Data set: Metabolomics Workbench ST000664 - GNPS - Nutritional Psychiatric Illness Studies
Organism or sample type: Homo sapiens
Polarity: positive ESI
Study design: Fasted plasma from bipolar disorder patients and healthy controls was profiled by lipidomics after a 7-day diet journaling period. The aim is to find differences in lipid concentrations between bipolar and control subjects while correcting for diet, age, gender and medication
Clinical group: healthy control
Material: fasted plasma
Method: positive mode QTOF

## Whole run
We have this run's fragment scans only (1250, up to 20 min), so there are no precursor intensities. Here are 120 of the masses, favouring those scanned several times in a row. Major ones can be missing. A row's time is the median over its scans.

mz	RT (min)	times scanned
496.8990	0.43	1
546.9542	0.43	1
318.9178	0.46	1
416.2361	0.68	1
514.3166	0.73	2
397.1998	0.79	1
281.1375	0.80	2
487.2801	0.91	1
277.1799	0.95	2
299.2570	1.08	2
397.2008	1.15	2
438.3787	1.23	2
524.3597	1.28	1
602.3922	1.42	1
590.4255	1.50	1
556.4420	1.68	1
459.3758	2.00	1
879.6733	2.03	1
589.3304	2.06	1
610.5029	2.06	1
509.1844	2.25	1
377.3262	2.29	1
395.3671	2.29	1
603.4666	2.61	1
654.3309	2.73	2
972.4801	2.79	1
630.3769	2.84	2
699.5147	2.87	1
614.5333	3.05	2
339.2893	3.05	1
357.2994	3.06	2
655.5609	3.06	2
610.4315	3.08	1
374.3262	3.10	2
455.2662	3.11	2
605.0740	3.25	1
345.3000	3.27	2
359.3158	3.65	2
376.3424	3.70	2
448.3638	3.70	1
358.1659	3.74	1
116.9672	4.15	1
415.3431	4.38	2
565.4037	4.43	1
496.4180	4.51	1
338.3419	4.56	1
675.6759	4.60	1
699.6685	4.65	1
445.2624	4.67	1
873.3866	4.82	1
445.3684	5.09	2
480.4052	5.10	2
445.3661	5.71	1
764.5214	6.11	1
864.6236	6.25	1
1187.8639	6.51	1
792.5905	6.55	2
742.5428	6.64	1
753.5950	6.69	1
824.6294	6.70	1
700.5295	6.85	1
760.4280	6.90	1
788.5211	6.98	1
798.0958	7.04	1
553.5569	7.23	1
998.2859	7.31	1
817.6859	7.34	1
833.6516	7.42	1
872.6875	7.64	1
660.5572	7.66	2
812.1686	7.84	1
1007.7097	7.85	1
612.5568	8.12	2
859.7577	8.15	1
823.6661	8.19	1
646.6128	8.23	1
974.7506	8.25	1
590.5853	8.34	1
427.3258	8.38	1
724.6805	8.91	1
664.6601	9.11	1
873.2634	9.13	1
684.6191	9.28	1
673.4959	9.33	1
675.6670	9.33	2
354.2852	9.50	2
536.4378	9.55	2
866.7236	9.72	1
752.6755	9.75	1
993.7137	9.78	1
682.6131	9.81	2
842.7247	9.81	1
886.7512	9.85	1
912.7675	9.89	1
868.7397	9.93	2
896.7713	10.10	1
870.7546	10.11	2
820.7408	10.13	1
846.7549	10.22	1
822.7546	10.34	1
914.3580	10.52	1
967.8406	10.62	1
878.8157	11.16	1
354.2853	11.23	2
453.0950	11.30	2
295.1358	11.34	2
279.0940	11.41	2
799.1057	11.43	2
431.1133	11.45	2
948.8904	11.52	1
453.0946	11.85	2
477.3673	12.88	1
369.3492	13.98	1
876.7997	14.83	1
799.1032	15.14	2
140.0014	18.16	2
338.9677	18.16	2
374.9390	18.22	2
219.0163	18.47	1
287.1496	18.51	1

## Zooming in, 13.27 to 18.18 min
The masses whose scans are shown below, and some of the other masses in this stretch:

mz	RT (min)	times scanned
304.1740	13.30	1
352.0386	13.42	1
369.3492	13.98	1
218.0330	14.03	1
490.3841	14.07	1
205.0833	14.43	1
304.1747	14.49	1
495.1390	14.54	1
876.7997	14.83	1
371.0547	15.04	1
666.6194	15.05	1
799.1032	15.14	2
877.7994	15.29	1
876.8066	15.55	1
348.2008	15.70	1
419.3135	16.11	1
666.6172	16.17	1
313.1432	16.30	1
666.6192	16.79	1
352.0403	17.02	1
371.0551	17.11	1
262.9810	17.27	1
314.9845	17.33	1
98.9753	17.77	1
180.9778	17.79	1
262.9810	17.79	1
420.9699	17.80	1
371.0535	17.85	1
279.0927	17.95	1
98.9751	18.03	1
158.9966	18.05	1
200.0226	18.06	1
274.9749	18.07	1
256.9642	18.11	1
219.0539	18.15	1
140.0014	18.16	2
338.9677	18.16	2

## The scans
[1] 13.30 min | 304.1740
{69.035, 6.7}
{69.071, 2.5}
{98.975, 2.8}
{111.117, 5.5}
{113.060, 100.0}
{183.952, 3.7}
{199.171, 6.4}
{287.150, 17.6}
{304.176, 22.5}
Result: [M+NH4]+ of C14H22O6, probably C=C(C)C(=O)OCCOCCOCCOC(=O)C(=C)C. Confidence 0.79.
Structure candidates for C14H22O6 [M+NH4]+, most likely first: 0.79 C=C(C)C(=O)OCCOCCOCCOC(=O)C(=C)C | 0.21 none of these
Assigned peaks: 304.176: C14H26NO6+ precursor | 287.150: C14H23O6+ (loss of NH3) | 199.171: C12H23O2+ | 113.060: C6H9O2+ | 111.117: C8H15+

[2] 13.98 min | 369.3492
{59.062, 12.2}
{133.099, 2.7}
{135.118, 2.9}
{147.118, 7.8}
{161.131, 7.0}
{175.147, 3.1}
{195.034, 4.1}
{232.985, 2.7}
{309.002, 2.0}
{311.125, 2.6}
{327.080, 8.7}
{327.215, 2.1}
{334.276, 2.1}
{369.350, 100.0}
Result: Tentative composition C27H45+. This spectrum alone may not be enough to confirm it.

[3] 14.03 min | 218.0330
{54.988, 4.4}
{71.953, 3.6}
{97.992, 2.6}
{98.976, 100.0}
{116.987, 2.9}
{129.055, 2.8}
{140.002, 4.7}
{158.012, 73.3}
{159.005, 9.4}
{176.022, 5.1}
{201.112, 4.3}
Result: Probably not a sample metabolite as such: calcium adduct ion, CaC6H12NO5+. Confidence 0.62.

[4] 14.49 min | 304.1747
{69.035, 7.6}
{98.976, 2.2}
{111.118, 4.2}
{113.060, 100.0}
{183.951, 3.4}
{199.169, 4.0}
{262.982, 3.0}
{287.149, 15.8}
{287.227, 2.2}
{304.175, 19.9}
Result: [M+NH4]+ of C14H22O6, probably C=C(C)C(=O)OCCOCCOCCOC(=O)C(=C)C. Confidence 0.79. Class: Carboxylic acids and derivatives.
Structure candidates for C14H22O6 [M+NH4]+, most likely first: 0.79 C=C(C)C(=O)OCCOCCOCCOC(=O)C(=C)C | 0.21 none of these
Assigned peaks: 304.175: C14H26NO6+ precursor | 287.149: C14H23O6+ (loss of NH3) | 199.169: C12H23O2+ | 113.060: C6H9O2+ | 111.118: C8H15+

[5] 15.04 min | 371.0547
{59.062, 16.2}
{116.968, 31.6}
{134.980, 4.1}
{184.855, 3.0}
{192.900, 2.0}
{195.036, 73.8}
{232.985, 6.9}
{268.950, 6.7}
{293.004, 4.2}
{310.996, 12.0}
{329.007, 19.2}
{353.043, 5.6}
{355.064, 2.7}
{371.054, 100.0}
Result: Likely metal adduct ion. Confidence 0.78.

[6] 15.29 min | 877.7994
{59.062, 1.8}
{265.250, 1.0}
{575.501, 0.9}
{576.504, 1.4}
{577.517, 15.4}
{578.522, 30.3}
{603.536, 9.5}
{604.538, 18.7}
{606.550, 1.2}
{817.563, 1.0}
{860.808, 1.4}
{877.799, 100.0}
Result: Tentative composition C55H106NO6+. The selected precursor is its M+1 isotope peak.

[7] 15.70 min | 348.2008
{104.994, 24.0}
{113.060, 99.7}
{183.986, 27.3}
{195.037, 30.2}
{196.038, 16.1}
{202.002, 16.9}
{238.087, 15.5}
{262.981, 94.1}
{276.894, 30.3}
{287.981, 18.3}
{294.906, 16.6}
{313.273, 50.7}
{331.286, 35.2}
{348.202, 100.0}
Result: Tentative composition C16H30NO7+.

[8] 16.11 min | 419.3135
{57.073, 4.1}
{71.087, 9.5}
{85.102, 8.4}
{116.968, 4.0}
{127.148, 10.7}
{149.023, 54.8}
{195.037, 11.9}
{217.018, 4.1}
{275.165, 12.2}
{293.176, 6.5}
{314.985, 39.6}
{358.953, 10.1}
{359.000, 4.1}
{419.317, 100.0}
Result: [M+H]+ of C26H42O4; probably Diisononyl phthalate, CC(C)CCCCCCOC(=O)c1ccccc1C(=O)OCCCCCCC(C)C or a near isomer. Confidence 0.85. Class: Benzene and substituted derivatives.
Structure candidates for C26H42O4 [M+H]+, most likely first: 0.26 Diisononyl phthalate, CC(C)CCCCCCOC(=O)c1ccccc1C(=O)OCCCCCCC(C)C | 0.07 Bis(3,5,5-trimethylhexyl) phthalate, CC(CCOC(=O)c1ccccc1C(=O)OCCC(C)CC(C)(C)C)CC(C)(C)C | 0.04 Dinonyl phthalate, CCCCCCCCCOC(=O)c1ccccc1C(=O)OCCCCCCCCC | 0.63 none of these
Assigned peaks: 419.317: C26H43O4+ precursor | 293.176: C17H25O4+ | 275.165: C17H23O3+ | 149.023: C8H5O3+ | 127.148: C9H19+ | 85.102: C6H13+

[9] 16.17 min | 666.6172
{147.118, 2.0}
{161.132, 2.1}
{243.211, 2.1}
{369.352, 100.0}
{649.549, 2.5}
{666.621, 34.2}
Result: cholesteryl ester; CE 18:2; C45H76O2; [M+NH4]+. Double-bond position and branching are not determined.
Assigned peaks: 666.621: C45H80NO2+ precursor | 369.352: C27H45+

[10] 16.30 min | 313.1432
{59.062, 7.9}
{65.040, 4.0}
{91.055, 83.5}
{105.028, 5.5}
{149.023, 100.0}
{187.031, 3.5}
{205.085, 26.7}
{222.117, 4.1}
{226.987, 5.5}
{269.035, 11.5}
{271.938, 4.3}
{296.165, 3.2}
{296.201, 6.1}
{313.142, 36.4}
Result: Tentative composition C19H21O4+. This spectrum alone may not be enough to confirm it. Confidence 0.61.
Structure candidates for C19H20O4 [M+H]+, most likely first: 0.48 Benzyl butyl phthalate, CCCCOC(=O)c1ccccc1C(=O)OCc1ccccc1 | 0.52 none of these
Assigned peaks: 313.142: C19H21O4+ precursor | 205.085: C12H13O3+ | 149.023: C8H5O3+ | 91.055: C7H7+

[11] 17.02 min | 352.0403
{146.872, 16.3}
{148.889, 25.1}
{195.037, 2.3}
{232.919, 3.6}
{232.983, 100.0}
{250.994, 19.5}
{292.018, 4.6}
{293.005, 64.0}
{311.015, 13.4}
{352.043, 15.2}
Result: Candidate ion formulas, none certain: C9H16NNaO10P+, score 0.20. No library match.

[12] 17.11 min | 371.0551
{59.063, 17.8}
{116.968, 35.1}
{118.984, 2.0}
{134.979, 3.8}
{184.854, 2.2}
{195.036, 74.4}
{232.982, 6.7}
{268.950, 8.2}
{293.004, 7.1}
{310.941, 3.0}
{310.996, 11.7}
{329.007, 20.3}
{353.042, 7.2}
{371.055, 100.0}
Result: Likely metal adduct ion. Confidence 0.78.

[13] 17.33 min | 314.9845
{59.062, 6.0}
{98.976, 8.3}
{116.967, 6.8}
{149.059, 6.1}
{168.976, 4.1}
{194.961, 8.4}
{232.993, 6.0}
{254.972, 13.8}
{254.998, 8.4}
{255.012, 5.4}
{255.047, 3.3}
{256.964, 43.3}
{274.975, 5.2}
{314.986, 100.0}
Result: Likely metal adduct ion. Confidence 0.50.

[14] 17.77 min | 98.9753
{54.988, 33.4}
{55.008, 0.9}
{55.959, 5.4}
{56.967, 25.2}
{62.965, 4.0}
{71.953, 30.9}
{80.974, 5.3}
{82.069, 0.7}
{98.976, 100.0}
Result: Likely inorganic or metal-containing ion. Confidence 0.80.

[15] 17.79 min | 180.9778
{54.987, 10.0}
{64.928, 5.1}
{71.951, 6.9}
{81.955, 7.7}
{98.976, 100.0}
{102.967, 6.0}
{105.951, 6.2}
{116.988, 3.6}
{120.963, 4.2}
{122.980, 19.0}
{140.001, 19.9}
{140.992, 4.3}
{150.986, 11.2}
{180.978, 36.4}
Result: Likely inorganic or metal-containing ion. Confidence 0.80.

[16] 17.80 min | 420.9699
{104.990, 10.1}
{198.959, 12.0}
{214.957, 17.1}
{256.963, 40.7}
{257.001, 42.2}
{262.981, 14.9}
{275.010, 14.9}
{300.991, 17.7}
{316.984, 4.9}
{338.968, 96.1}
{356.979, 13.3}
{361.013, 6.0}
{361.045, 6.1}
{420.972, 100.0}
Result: Likely inorganic or metal-containing ion. Confidence 0.80.

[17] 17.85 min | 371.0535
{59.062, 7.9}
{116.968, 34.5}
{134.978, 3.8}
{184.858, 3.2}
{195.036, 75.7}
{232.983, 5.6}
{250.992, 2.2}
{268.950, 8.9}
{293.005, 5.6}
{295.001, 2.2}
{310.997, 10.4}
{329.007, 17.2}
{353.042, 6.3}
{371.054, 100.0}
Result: Likely metal adduct ion. Confidence 0.78.

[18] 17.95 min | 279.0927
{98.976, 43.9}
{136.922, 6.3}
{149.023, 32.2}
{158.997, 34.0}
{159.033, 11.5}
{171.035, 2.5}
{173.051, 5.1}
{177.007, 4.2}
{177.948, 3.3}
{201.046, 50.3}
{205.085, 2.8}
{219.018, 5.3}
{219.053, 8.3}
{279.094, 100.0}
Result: Triphenylphosphine oxide, O=P(c1ccccc1)(c1ccccc1)c1ccccc1 or a close isomer (C18H15OP, [M+H]+).

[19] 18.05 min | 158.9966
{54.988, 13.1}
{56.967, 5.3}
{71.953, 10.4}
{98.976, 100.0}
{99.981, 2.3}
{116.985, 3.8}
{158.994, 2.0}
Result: Likely inorganic or metal-containing ion. Confidence 0.80.

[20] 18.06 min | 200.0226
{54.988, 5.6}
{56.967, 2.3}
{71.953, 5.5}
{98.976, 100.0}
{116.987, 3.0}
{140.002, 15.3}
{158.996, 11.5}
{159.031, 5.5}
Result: Probably not a sample metabolite as such: calcium adduct ion, CaC6H10NO4+. Confidence 0.80.

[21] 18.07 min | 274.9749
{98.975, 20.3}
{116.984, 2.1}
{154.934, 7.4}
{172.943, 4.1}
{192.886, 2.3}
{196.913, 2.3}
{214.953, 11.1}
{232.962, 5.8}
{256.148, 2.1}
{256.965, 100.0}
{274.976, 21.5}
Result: Likely inorganic or metal-containing ion. Confidence 0.80.

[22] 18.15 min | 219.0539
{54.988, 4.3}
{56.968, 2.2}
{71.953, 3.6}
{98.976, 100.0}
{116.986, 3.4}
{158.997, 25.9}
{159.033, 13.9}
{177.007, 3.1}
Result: Likely metal adduct ion. Confidence 0.60.

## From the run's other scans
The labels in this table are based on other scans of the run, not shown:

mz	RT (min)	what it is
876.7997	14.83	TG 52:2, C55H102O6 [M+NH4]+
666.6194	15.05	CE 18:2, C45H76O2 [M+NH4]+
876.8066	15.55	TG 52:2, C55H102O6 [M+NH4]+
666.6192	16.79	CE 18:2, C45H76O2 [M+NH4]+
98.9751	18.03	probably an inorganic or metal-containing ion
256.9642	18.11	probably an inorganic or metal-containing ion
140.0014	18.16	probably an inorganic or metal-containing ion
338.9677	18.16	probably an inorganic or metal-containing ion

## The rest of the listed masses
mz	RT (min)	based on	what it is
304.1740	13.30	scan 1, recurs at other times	likely C=C(C)C(=O)OCCOCCOCCOC(=O)C(=C)C, C14H22O6 [M+NH4]+, usually a lab contaminant (perhaps background, or a peak's tail)
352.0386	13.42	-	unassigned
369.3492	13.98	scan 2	tentatively C27H45+
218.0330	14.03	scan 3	probably a calcium adduct ion
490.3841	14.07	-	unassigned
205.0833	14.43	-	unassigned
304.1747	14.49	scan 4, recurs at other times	likely C=C(C)C(=O)OCCOCCOCCOC(=O)C(=C)C, C14H22O6 [M+NH4]+, usually a lab contaminant (perhaps background, or a peak's tail)
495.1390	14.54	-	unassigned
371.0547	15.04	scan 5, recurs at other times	probably a metal adduct ion (perhaps background, or a peak's tail)
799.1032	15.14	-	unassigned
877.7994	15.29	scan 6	perhaps an isotope peak of C55H106NO6+
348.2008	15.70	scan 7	tentatively C16H30NO7+
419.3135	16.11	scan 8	likely Diisononyl phthalate or an isomer, C26H42O4 [M+H]+, usually a lab contaminant
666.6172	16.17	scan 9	CE 18:2, C45H76O2 [M+NH4]+
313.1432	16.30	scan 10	tentatively C19H21O4+
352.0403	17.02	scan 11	unassigned
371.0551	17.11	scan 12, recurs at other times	probably a metal adduct ion (perhaps background, or a peak's tail)
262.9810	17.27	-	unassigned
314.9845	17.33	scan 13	probably a metal adduct ion
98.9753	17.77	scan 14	probably an inorganic or metal-containing ion
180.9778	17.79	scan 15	probably an inorganic or metal-containing ion
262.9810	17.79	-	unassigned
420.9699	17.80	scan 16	probably an inorganic or metal-containing ion
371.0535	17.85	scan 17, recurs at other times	probably a metal adduct ion (perhaps background, or a peak's tail)
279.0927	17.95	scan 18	likely Triphenylphosphine oxide or an isomer, C18H15OP [M+H]+, usually a lab contaminant
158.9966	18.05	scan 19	probably an inorganic or metal-containing ion
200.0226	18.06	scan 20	probably a calcium adduct ion
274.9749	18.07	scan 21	probably an inorganic or metal-containing ion
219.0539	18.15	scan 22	probably a metal adduct ion